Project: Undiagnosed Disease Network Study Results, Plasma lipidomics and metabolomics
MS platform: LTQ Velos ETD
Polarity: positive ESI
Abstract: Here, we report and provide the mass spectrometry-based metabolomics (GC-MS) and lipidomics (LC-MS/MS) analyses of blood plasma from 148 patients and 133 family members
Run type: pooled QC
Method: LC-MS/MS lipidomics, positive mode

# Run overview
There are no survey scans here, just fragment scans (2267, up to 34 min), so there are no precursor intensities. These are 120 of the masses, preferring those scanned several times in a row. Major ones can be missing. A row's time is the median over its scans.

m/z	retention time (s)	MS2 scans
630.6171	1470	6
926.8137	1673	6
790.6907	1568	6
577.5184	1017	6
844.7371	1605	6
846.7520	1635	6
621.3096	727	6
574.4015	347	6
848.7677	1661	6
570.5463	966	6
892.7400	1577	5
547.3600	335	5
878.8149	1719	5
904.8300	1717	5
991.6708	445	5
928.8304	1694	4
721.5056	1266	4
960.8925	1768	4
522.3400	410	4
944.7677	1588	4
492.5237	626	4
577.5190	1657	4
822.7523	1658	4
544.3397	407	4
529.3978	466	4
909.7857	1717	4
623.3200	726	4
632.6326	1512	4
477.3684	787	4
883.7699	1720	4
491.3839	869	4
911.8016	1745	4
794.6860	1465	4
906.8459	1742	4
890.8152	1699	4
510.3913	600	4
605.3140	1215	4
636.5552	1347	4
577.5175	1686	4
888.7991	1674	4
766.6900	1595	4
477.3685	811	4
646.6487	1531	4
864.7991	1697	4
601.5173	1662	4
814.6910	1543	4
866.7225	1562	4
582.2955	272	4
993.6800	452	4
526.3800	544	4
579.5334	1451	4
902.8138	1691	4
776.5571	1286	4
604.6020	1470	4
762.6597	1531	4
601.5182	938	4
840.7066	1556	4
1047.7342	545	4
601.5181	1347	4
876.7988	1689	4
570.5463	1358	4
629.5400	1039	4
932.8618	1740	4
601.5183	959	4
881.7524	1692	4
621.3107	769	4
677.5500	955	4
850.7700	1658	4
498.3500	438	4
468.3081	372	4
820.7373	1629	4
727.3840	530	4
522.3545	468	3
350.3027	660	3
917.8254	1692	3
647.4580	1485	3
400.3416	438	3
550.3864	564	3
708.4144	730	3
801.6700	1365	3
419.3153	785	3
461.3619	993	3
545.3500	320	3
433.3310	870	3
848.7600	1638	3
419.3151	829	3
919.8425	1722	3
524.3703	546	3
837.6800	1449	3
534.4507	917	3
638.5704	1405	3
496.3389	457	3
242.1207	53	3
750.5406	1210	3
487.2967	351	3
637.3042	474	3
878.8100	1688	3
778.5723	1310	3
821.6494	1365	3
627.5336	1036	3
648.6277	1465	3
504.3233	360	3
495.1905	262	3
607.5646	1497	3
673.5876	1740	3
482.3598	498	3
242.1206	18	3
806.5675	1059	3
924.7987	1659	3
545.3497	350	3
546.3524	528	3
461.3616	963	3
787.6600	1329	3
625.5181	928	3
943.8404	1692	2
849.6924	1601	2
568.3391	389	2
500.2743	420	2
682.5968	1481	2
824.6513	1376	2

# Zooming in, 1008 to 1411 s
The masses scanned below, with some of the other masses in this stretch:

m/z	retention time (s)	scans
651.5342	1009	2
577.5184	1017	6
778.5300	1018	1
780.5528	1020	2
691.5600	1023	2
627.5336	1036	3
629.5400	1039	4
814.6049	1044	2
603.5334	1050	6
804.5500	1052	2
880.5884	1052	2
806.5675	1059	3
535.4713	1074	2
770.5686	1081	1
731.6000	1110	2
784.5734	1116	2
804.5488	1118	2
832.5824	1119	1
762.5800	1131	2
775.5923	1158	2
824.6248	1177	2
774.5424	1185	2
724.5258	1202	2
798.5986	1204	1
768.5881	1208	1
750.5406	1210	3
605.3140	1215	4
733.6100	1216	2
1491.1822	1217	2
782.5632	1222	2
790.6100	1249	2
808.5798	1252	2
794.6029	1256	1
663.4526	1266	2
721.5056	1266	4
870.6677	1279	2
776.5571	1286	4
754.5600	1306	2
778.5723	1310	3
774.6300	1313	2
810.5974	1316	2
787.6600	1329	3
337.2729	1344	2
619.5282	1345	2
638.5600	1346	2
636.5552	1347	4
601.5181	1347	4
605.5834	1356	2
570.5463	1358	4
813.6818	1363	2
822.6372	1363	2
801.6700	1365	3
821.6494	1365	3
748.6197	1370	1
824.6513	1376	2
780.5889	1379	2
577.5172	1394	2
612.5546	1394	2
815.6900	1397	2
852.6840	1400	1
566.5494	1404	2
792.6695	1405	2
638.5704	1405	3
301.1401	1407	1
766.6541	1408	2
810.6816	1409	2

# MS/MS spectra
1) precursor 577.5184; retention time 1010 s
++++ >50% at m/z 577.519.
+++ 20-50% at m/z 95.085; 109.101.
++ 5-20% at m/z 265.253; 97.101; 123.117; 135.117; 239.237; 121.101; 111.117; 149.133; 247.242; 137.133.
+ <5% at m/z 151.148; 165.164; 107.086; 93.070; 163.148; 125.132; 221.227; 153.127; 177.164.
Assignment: The ion is C37H69O4+. Likely class: Glycerolipids.
Peak assignments: 577.519 precursor | 265.253 C18H33O+ | 247.242 C18H31+ | 239.237 C16H31O+ | 221.227 C16H29+ | 165.164 C12H21+ | 163.148 C12H19+ | 153.127 C10H17O+ | 151.148 C11H19+ | 149.133 C11H17+ | 137.133 C10H17+ | 135.117 C10H15+ | 125.132 C9H17+ | 123.117 C9H15+ | 121.101 C9H13+ | 111.117 C8H15+ | 109.101 C8H13+ | 107.086 C8H11+ | 97.101 C7H13+ | 95.085 C7H11+ | 93.070 C7H9+

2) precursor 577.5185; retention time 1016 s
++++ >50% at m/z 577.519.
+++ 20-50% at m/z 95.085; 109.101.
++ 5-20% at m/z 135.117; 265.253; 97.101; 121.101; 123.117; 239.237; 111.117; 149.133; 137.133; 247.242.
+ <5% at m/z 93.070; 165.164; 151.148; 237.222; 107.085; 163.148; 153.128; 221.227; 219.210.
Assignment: The ion is C37H69O4+. Likely class: Glycerolipids.
Peak assignments: 577.519 precursor | 265.253 C18H33O+ | 247.242 C18H31+ | 239.237 C16H31O+ | 237.222 C16H29O+ | 221.227 C16H29+ | 219.210 C16H27+ | 165.164 C12H21+ | 163.148 C12H19+ | 153.128 C10H17O+ | 151.148 C11H19+ | 149.133 C11H17+ | 137.133 C10H17+ | 135.117 C10H15+ | 123.117 C9H15+ | 121.101 C9H13+ | 111.117 C8H15+ | 109.101 C8H13+ | 107.085 C8H11+ | 97.101 C7H13+ | 95.085 C7H11+ | 93.070 C7H9+

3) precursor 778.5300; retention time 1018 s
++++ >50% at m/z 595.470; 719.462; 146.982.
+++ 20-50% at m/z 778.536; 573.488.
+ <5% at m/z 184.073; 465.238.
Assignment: Ion formula probably C42H78NNaO8P+.
Peak assignments: 778.536 precursor | 719.462 C39H69NaO8P+ (C3H9N lost) | 573.488 C37H65O4+ | 146.982 C2H5NaO4P+

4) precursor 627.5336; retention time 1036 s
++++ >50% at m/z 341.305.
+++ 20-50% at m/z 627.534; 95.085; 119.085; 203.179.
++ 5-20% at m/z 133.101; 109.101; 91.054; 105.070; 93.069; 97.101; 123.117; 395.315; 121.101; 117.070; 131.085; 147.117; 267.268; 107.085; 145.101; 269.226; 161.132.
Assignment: The ion is C41H71O4+.
Peak assignments: 627.534 precursor | 395.315 C24H43O4+ | 341.305 C21H41O3+ | 269.226 C20H29+ | 267.268 C18H35O+ | 203.179 C15H23+ | 161.132 C12H17+ | 147.117 C11H15+ | 145.101 C11H13+ | 133.101 C10H13+ | 131.085 C10H11+ | 123.117 C9H15+ | 121.101 C9H13+ | 119.085 C9H11+ | 117.070 C9H9+ | 109.101 C8H13+ | 107.085 C8H11+ | 105.070 C8H9+ | 97.101 C7H13+ | 95.085 C7H11+ | 93.069 C7H9+ | 91.054 C7H7+

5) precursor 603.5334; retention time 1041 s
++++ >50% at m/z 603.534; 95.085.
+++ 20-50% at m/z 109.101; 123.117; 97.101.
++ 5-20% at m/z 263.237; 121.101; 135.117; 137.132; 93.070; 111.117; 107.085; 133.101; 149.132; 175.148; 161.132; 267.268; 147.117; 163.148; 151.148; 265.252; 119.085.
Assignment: Ion C39H71O4+, likely [M+H-H2O]+ of C39H72O5; structure open. Likely class: Glycerolipids.
Peak assignments: 603.534 precursor | 267.268 C18H35O+ | 265.252 C18H33O+ | 263.237 C18H31O+ | 175.148 C13H19+ | 163.148 C12H19+ | 161.132 C12H17+ | 151.148 C11H19+ | 149.132 C11H17+ | 147.117 C11H15+ | 137.132 C10H17+ | 135.117 C10H15+ | 133.101 C10H13+ | 123.117 C9H15+ | 121.101 C9H13+ | 119.085 C9H11+ | 111.117 C8H15+ | 109.101 C8H13+ | 107.085 C8H11+ | 97.101 C7H13+ | 95.085 C7H11+ | 93.070 C7H9+

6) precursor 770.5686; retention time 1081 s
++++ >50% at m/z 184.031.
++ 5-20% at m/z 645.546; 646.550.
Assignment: Ion C43H81NO8P+, likely [M+H]+ of C43H80NO8P; structure open. Likely class: Glycerophospholipids.
Peak assignments: 645.546 C41H73O5+

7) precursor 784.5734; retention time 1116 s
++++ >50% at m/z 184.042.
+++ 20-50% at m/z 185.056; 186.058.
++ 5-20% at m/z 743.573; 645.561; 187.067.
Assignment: Ion formula probably C44H81NO8P+. What was isolated is the M+2 isotope of that ion.

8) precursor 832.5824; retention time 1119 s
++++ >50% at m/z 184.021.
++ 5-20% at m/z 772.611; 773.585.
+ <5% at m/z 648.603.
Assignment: Ion formula probably C48H83NO8P+. A better scan would help confirm this.

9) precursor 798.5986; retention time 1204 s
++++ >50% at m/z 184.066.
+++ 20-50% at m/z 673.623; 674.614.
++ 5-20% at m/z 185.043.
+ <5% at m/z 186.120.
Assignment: Ion formula probably C45H85NO8P+. A better scan would help confirm this.

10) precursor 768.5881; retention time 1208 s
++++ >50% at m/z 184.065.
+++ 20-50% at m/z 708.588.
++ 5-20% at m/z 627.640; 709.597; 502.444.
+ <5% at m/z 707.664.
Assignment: Ion formula probably C44H83NO7P+. A better scan would help confirm this.

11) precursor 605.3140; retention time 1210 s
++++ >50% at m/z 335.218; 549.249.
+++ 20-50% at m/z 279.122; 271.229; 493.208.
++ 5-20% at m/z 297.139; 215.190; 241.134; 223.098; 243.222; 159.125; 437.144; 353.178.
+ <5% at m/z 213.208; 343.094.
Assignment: The ion is C33H51O6P2+. A better scan would help confirm this.

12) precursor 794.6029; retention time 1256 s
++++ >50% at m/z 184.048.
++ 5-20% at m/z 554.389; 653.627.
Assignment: Ion formula probably C46H85NO7P+. A better scan would help confirm this.

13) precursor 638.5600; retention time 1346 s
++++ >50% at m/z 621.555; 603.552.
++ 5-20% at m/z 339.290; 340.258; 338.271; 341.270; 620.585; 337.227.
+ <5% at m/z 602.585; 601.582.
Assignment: Likely inorganic or metal-containing ion.

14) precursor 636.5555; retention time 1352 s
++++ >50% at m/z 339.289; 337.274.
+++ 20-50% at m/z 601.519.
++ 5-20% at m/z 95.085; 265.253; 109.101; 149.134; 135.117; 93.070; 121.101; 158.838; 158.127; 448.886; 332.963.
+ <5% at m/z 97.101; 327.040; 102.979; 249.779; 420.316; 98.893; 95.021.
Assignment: DG 18:1_18:2, C39H70O5, [M+NH4]+; diacylglycerol by its class-specific fragments. Double-bond positions are not determined.
Peak assignments: 601.519 C39H69O4+ (H2O + NH3 lost) | 339.289 C21H39O3+ | 337.274 C21H37O3+ | 265.253 C18H33O+ | 135.117 C10H15+ | 121.101 C9H13+ | 109.101 C8H13+ | 97.101 C7H13+ | 95.085 C7H11+ | 93.070 C7H9+

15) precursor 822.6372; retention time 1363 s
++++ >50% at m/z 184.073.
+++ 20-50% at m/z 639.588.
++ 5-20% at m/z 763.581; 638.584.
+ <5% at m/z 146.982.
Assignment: Tentatively the lipid PC O-40:5 (C48H88NO7P, [M+H]+).
Peak assignments: 639.588 C47H75+ | 184.073 C5H15NO4P+

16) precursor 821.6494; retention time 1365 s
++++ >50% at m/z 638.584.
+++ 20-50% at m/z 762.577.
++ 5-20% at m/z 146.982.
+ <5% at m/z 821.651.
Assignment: Ion C46H91N2NaO6P+, likely [M+Na]+ of C46H91N2O6P; structure open. Likely class: Sphingolipids.
Peak assignments: 821.651 precursor | 762.577 C43H82NNaO6P+ (C3H9N lost) | 146.982 C2H5NaO4P+

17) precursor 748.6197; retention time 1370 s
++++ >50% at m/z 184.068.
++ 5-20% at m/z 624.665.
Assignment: The ion is C42H87NO7P+. Some main peaks are unassigned, so the spectrum may be mixed.

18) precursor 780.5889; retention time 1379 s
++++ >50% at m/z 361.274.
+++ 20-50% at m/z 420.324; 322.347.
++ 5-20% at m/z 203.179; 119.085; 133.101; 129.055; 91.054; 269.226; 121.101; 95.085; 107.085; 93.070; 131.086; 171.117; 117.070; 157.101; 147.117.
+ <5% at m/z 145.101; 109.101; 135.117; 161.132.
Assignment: The ion is C45H83NO7P+. Likely class: Glycerophospholipids.
Peak assignments: 420.324 C22H47NO4P+ | 361.274 C23H37O3+ | 322.347 C22H44N+ | 269.226 C20H29+ | 203.179 C15H23+ | 171.117 C13H15+ | 157.101 C12H13+ | 147.117 C11H15+ | 145.101 C11H13+ | 135.117 C10H15+ | 133.101 C10H13+ | 131.086 C10H11+ | 129.055 C6H9O3+ | 121.101 C9H13+ | 119.085 C9H11+ | 117.070 C9H9+ | 109.101 C8H13+ | 107.085 C8H11+ | 95.085 C7H11+ | 93.070 C7H9+ | 91.054 C7H7+

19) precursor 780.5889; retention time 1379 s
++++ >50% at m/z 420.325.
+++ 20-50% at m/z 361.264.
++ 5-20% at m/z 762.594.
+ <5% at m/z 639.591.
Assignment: The ion is C45H83NO7P+. Likely class: Glycerophospholipids.
Peak assignments: 420.325 C29H42NO+

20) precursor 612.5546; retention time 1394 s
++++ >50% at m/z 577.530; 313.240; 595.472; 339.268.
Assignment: Ion formula probably C37H74NO5+. A better scan would help confirm this. Some main peaks are unassigned, so the spectrum may be mixed.

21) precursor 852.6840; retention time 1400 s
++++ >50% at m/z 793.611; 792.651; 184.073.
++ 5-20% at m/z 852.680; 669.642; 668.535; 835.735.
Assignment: Likely the lipid PC O-42:4 (C50H94NO7P, [M+H]+).
Peak assignments: 852.680 precursor | 793.611 C47H86O7P+ (C3H9N lost) | 668.535 C39H75NO5P+ | 184.073 C5H15NO4P+

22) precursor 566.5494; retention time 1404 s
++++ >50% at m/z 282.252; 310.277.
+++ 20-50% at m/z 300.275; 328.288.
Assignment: Ion formula probably C36H72NO3+. A better scan would help confirm this. Some main peaks are unassigned, so the spectrum may be mixed.

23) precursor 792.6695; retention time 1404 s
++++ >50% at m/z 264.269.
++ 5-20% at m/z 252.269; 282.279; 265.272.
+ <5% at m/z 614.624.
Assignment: Likely the lipid HexCer 42:2;O2 (C48H91NO8, [M+H-H2O]+).
Peak assignments: 614.624 C42H80NO+ | 282.279 C18H36NO+ | 264.269 C18H34N+ | 252.269 C17H34N+

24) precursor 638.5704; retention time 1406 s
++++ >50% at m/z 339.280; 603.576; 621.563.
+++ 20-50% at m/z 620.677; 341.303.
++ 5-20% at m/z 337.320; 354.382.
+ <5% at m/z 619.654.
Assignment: Ion formula probably C39H76NO5+. A better scan would help confirm this. Some main peaks are unassigned, so the spectrum may be mixed.

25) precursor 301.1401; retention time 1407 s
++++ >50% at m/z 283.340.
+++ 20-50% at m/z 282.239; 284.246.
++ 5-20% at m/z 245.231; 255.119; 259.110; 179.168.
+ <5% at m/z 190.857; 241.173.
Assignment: The ion is C16H22NaO4+. This ion alone may not settle the call.

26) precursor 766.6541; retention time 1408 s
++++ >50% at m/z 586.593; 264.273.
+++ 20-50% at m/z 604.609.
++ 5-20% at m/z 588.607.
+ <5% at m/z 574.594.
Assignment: Ion C46H88NO7+, likely [M+H-H2O]+ of C46H89NO8; structure open. A better scan would help confirm this.
Peak assignments: 588.607 C40H78NO+ | 586.593 C40H76NO+ | 574.594 C39H76NO+

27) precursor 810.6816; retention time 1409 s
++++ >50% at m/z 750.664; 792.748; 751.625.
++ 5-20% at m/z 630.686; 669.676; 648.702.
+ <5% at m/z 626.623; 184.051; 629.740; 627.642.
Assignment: Ion formula probably C48H92NO8+. A better scan would help confirm this.

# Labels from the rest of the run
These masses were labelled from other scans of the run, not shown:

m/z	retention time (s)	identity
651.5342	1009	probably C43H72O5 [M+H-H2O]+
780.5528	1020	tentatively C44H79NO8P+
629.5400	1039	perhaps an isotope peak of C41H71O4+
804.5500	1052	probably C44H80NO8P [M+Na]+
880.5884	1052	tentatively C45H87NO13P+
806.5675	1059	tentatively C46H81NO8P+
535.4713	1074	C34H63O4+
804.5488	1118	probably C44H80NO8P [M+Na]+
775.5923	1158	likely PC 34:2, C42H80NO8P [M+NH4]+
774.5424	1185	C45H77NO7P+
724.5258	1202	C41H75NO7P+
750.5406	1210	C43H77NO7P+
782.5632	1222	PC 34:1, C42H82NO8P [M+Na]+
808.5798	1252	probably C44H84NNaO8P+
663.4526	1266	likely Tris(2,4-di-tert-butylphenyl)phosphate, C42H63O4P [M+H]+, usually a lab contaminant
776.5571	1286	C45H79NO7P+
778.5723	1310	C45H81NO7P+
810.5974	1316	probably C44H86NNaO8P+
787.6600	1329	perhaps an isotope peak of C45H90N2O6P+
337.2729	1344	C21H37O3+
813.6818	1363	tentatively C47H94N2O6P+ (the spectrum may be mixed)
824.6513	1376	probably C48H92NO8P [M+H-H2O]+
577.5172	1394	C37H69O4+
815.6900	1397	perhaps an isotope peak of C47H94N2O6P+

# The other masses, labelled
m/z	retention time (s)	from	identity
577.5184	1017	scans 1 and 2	C37H69O4+
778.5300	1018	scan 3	tentatively C42H78NNaO8P+
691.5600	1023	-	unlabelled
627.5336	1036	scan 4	C41H71O4+
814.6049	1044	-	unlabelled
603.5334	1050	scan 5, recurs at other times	probably C39H72O5 [M+H-H2O]+ (perhaps background, or a peak's tail)
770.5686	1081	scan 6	probably C43H80NO8P [M+H]+
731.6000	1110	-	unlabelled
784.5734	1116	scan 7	perhaps an isotope peak of C44H81NO8P+
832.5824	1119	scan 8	tentatively C48H83NO8P+
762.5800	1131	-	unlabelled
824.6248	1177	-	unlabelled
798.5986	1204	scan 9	tentatively C45H85NO8P+
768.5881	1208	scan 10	tentatively C44H83NO7P+
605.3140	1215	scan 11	probably C33H51O6P2+
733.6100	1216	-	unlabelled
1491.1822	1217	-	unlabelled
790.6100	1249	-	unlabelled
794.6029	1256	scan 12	tentatively C46H85NO7P+
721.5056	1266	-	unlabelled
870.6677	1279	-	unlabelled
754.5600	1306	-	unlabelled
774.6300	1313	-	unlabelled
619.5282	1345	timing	probably [M+H]+ of the molecule that gives 636.5552 (DG 18:1_18:2)
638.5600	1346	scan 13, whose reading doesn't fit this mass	unlabelled
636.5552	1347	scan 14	DG 18:1_18:2, C39H70O5 [M+NH4]+
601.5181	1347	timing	probably [M+H-H2O]+ of the molecule that gives 636.5552 (DG 18:1_18:2)
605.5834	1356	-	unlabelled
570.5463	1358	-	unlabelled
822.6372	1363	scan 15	tentatively PC O-40:5, C48H88NO7P [M+H]+
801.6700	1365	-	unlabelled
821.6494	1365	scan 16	probably C46H91N2O6P [M+Na]+
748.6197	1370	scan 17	probably C42H87NO7P+ (the spectrum may be mixed)
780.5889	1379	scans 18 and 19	C45H83NO7P+
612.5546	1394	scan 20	tentatively C37H74NO5+ (the spectrum may be mixed)
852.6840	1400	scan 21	likely PC O-42:4, C50H94NO7P [M+H]+
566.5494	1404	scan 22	tentatively C36H72NO3+ (the spectrum may be mixed)
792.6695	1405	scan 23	likely HexCer 42:2;O2, C48H91NO8 [M+H-H2O]+
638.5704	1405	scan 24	tentatively C39H76NO5+ (the spectrum may be mixed)
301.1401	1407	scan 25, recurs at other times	probably C16H22NaO4+ (perhaps background, or a peak's tail)
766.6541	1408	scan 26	probably C46H89NO8 [M+H-H2O]+
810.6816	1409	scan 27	tentatively C48H92NO8+

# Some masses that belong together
- At 1347 s, 3 masses probably come from one molecule, DG 18:1_18:2 (C39H70O5): 636.5552 [M+NH4]+, 619.5282 [M+H]+ and 601.5181 [M+H-H2O]+.